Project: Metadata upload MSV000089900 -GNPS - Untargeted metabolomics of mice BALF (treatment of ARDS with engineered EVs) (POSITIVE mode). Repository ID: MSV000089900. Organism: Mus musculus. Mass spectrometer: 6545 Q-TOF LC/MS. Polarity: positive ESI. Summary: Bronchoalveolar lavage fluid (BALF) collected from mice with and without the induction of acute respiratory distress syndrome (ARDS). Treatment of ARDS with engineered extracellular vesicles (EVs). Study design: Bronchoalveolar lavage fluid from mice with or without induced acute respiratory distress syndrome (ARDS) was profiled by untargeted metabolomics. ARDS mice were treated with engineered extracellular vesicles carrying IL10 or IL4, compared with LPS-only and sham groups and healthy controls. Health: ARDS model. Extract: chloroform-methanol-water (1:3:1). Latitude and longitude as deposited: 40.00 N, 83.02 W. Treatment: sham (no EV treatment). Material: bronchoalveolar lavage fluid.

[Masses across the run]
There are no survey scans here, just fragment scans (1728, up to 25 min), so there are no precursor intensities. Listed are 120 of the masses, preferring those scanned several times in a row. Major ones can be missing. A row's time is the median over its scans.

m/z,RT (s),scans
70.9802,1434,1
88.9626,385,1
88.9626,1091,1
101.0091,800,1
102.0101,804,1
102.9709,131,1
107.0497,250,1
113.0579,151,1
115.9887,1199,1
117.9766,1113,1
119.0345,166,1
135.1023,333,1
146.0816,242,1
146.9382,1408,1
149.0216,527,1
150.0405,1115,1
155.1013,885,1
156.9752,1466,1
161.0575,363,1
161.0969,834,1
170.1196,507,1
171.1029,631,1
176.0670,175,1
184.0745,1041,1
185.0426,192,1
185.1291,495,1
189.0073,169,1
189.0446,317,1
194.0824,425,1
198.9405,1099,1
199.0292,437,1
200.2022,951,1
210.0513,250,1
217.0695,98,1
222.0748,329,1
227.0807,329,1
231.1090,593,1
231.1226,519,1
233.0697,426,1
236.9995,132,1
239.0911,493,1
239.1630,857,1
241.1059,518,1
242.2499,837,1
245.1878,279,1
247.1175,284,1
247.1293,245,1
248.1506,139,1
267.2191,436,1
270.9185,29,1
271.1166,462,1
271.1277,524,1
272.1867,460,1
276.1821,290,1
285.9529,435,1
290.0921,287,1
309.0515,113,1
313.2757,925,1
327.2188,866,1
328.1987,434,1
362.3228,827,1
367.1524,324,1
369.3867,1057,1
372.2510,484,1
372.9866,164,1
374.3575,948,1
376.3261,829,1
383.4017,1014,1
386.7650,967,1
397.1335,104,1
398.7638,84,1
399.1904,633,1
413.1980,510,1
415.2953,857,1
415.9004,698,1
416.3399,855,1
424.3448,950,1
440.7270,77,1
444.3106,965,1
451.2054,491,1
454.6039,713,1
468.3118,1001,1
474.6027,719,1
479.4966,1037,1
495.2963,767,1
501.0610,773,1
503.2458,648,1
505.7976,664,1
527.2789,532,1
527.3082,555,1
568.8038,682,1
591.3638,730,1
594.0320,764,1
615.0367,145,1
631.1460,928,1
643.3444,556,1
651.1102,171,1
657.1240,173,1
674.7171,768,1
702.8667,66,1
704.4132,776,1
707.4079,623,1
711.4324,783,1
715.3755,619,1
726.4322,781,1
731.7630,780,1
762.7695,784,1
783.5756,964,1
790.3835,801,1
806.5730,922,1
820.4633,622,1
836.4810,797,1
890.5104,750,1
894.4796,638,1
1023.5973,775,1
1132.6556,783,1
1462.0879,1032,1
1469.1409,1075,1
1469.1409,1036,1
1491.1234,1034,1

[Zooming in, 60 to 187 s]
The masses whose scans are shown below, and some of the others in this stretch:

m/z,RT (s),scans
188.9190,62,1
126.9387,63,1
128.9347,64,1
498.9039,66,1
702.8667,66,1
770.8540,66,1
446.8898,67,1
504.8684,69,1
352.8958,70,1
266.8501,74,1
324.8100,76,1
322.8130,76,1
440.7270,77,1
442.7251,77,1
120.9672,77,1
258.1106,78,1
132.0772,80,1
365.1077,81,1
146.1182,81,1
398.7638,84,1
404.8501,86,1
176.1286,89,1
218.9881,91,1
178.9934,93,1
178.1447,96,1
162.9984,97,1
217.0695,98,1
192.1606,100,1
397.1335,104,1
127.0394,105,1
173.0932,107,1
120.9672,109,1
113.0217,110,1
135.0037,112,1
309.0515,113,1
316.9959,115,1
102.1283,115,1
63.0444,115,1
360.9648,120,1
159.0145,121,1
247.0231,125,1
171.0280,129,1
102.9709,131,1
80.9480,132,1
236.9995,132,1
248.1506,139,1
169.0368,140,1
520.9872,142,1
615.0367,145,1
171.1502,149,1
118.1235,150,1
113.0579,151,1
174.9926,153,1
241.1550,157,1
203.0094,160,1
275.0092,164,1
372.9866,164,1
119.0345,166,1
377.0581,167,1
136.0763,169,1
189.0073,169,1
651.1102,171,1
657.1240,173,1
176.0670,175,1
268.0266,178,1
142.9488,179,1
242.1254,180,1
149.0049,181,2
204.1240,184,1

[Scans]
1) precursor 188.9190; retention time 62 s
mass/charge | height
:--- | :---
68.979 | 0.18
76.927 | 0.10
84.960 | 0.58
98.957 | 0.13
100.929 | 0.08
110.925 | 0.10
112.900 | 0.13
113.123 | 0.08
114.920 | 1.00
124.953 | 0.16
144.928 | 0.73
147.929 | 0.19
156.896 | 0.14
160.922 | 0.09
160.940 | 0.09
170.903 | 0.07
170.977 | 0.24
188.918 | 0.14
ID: Likely inorganic or metal-containing ion. Estimated probability 0.65.

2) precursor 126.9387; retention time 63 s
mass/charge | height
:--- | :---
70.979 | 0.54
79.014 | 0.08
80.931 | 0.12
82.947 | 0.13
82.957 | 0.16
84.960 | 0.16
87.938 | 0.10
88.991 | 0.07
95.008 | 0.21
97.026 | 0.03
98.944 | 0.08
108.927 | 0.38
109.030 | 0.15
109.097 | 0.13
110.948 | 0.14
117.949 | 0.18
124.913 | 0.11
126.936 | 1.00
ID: Likely inorganic or metal-containing ion. Estimated probability 0.65.

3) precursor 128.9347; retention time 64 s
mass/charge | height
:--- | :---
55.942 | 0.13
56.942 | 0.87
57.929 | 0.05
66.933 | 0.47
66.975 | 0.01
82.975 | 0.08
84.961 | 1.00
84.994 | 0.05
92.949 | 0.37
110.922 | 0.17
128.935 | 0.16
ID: Likely inorganic or metal-containing ion. Estimated probability 0.65.

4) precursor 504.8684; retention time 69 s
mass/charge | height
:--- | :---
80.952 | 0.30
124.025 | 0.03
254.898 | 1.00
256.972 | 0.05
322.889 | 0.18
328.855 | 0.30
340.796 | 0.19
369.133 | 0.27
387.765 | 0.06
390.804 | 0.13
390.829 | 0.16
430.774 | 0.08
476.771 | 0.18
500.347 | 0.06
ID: Likely inorganic or metal-containing ion. Estimated probability 0.65.

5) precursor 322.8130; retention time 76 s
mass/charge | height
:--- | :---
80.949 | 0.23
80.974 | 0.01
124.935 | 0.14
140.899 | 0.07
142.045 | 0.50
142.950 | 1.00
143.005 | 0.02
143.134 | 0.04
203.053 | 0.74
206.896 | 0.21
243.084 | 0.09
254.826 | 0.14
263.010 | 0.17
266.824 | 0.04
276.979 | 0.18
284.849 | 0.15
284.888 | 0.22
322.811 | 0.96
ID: Likely inorganic or metal-containing ion. Estimated probability 0.65.

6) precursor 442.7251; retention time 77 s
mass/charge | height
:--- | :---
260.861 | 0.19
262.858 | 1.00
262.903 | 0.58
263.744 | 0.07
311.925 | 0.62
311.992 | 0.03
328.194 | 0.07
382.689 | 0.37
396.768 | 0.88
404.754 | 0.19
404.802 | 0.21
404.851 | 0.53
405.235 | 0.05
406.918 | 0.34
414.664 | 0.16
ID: Likely inorganic or metal-containing ion. Estimated probability 0.65.

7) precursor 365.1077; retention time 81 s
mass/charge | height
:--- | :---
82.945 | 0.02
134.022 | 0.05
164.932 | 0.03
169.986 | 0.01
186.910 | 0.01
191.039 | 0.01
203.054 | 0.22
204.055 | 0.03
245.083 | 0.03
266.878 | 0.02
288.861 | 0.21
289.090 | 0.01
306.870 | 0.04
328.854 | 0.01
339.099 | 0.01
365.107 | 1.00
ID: C12H22NaO11+; most likely C12H22O11 as [M+Na]+. No structure assigned.

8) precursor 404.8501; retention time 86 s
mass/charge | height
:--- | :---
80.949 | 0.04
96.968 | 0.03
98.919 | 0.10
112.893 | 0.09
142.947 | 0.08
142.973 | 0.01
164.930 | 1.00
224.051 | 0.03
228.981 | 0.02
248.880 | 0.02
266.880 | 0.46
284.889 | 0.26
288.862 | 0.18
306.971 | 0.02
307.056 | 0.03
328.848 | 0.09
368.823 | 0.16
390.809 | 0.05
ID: Likely inorganic or metal-containing ion. Estimated probability 0.80.

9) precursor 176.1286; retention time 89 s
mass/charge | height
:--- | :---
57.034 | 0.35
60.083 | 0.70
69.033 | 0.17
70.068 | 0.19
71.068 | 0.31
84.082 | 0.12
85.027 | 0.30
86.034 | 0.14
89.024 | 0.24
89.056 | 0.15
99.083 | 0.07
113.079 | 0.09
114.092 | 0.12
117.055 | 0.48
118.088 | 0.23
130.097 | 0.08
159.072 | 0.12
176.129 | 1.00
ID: Best ion formula, uncertain: C8H18NO3+.

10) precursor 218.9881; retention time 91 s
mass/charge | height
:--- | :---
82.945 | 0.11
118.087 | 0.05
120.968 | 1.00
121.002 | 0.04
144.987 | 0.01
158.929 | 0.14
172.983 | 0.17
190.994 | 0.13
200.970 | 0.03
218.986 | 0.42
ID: Likely inorganic or metal-containing ion. Estimated probability 0.65.

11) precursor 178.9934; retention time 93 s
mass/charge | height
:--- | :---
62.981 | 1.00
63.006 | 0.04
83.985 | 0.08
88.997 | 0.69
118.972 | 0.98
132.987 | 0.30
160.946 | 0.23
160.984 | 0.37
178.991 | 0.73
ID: Mass differences fit CH2O2 to 132.987, C2H4O2 to 118.972.

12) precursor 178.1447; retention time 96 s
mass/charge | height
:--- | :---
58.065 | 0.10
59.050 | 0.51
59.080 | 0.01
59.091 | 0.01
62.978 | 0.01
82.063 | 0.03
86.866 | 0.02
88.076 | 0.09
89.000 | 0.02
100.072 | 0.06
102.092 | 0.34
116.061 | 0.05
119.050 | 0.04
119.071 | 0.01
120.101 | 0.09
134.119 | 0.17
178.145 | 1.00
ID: Best ion formula, uncertain: C8H20NO3+. This ion alone may not settle the call. Estimated probability 0.90.
Assigned peaks:
- 178.145: C8H20NO3+ precursor
- 102.092: C5H12NO+
- 88.076: C4H10NO+
- 59.050: C3H7O+
- 58.065: C3H8N+

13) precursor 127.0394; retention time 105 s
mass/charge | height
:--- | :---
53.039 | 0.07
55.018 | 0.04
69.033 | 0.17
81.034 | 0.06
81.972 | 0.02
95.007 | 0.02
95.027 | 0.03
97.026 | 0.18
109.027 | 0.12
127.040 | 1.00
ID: Best ion formula, uncertain: C6H7O3+. A better scan would help confirm this.

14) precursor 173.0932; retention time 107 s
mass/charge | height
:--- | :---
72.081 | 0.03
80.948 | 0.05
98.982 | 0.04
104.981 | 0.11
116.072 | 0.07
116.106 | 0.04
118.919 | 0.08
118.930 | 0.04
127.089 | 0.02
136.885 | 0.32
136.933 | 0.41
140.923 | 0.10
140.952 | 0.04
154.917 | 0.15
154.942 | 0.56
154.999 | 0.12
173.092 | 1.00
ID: Best ion formula, uncertain: C7H13N2O3+.

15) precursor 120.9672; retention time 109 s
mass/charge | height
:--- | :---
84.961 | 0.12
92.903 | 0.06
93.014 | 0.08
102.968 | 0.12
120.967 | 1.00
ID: Likely inorganic or metal-containing ion. Estimated probability 0.80.

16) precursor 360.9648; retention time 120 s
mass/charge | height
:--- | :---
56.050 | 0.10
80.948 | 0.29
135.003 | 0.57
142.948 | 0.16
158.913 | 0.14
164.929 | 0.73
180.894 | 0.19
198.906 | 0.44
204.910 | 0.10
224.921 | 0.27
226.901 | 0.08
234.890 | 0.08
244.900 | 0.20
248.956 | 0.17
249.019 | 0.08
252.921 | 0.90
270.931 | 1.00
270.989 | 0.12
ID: Likely inorganic or metal-containing ion. Estimated probability 0.65.

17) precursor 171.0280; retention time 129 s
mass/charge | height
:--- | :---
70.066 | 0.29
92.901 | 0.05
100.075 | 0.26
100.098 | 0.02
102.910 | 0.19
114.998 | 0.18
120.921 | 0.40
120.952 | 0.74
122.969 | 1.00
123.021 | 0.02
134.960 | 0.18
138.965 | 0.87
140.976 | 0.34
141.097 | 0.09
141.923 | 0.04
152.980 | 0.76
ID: Likely inorganic or metal-containing ion. Estimated probability 0.65.

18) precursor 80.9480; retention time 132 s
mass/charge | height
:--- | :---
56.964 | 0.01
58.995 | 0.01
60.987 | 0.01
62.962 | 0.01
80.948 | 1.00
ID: Likely inorganic or metal-containing ion. Estimated probability 0.65.

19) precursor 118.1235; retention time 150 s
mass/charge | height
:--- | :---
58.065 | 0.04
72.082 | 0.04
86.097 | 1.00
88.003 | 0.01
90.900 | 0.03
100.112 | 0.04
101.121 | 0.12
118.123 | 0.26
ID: Ion formula C6H16NO+; adduct and structure open. Estimated probability 1.00.
Assigned peaks:
- 118.123: C6H16NO+ precursor
- 100.112: C6H14N+
- 86.097: C5H12N+
- 58.065: C3H8N+

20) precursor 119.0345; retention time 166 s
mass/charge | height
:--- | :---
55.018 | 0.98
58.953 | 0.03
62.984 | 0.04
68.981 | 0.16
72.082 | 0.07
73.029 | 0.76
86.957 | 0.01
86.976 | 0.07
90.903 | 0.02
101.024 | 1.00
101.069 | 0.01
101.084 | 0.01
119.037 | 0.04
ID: C4H7O4+; most likely C4H6O4 as [M+H]+. No structure assigned. Estimated probability 0.95.
Assigned peaks:
- 101.024: C4H5O3+
- 73.029: C3H5O2+
- 55.018: C3H3O+
Structure candidates for C4H6O4 [M+H]+, most likely first:
- Succinic acid, O=C(O)CCC(=O)O 0.34
- something else 0.66

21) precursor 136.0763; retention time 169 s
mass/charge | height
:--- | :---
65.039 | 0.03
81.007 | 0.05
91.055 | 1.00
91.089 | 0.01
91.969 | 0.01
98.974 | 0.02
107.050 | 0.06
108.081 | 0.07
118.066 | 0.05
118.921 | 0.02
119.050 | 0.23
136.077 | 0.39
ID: Ion formula C8H10NO+; adduct and structure open. Possibly formed in the source. Estimated probability 1.00.
Assigned peaks:
- 136.077: C8H10NO+ precursor
- 119.050: C8H7O+
- 118.066: C8H8N+
- 108.081: C7H10N+
- 107.050: C7H7O+
- 91.055: C7H7+

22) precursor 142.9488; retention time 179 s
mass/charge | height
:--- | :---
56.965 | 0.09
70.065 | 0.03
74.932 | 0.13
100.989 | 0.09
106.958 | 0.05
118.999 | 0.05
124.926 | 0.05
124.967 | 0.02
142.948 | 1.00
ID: Likely inorganic or metal-containing ion. Estimated probability 0.65.

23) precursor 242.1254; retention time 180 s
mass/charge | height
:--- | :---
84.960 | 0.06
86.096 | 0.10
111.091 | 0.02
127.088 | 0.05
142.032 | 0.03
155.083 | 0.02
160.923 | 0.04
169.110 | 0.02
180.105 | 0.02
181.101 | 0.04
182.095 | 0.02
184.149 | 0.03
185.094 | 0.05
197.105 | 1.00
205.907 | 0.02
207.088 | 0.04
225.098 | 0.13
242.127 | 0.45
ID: C9H16N5O3+; most likely C9H15N5O3 as [M+H]+. No structure assigned. Estimated probability 0.87.
Assigned peaks:
- 242.127: C9H16N5O3+ precursor
- 225.098: C9H13N4O3+
- 197.105: C8H13N4O2+
- 86.096: C5H12N+
Structure candidates for C9H15N5O3 [M+H]+, most likely first:
- [(4-butyl-2,5-dioxoimidazolidin-4-yl)methylideneamino]urea, CCCCC1(C=NNC(N)=O)NC(=O)NC1=O 0.19
- something else 0.81

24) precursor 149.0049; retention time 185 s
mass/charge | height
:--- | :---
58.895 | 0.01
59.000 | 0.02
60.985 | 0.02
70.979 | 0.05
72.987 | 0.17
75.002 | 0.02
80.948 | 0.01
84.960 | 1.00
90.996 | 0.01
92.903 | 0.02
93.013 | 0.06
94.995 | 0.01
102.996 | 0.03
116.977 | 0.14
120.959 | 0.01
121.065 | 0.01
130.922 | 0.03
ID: Likely inorganic or metal-containing ion. Estimated probability 0.80.

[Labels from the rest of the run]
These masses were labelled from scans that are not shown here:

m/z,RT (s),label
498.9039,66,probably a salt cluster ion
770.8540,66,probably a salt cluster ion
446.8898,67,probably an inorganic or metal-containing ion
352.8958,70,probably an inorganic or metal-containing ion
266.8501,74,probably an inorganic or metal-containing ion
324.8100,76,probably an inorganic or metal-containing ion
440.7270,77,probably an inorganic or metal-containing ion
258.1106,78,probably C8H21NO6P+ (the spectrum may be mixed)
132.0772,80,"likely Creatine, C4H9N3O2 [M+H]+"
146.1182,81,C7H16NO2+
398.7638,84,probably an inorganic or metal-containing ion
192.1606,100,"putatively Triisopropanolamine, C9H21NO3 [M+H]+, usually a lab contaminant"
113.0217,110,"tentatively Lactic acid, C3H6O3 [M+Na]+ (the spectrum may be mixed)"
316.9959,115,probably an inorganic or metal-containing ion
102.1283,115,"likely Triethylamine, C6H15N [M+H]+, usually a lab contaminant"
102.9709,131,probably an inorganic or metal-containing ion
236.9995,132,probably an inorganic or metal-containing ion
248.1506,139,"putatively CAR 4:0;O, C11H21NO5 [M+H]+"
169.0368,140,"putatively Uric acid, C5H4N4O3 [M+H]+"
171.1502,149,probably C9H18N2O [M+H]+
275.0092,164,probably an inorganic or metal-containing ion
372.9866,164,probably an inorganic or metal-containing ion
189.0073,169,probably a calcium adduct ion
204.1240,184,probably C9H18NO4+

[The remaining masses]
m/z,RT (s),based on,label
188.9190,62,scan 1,probably an inorganic or metal-containing ion
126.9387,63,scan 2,probably an inorganic or metal-containing ion
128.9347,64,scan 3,probably an inorganic or metal-containing ion
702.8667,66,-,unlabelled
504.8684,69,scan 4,probably an inorganic or metal-containing ion
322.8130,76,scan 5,probably an inorganic or metal-containing ion
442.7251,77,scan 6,probably an inorganic or metal-containing ion
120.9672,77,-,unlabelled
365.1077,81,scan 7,probably C12H22O11 [M+Na]+
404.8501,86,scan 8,probably an inorganic or metal-containing ion
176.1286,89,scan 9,tentatively C8H18NO3+
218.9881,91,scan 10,probably an inorganic or metal-containing ion
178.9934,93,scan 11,unlabelled
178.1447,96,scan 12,tentatively C8H20NO3+
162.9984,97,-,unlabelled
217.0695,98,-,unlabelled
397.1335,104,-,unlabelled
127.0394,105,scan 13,tentatively C6H7O3+
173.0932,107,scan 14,tentatively C7H13N2O3+
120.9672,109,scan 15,probably an inorganic or metal-containing ion
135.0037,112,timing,probably [M+2Na-H]+ of the molecule that gives 113.0217 (tentatively Lactic acid)
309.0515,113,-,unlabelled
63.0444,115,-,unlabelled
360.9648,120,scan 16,probably an inorganic or metal-containing ion
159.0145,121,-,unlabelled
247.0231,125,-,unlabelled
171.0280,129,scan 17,probably an inorganic or metal-containing ion
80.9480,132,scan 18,probably an inorganic or metal-containing ion
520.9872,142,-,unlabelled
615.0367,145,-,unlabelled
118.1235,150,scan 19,C6H16NO+
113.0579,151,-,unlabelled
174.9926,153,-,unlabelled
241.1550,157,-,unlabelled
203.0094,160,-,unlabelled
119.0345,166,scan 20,probably C4H6O4 [M+H]+
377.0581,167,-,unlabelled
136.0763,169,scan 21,C8H10NO+
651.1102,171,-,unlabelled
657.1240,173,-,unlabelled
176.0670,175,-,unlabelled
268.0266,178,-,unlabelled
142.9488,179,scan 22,probably an inorganic or metal-containing ion
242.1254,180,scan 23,probably C9H15N5O3 [M+H]+
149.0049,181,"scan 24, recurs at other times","probably an inorganic or metal-containing ion (perhaps background, or a peak's tail)"

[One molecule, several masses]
- At 110 s, 2 masses probably come from one molecule, tentatively Lactic acid (C3H6O3): 113.0217 [M+Na]+ and 135.0037 [M+2Na-H]+.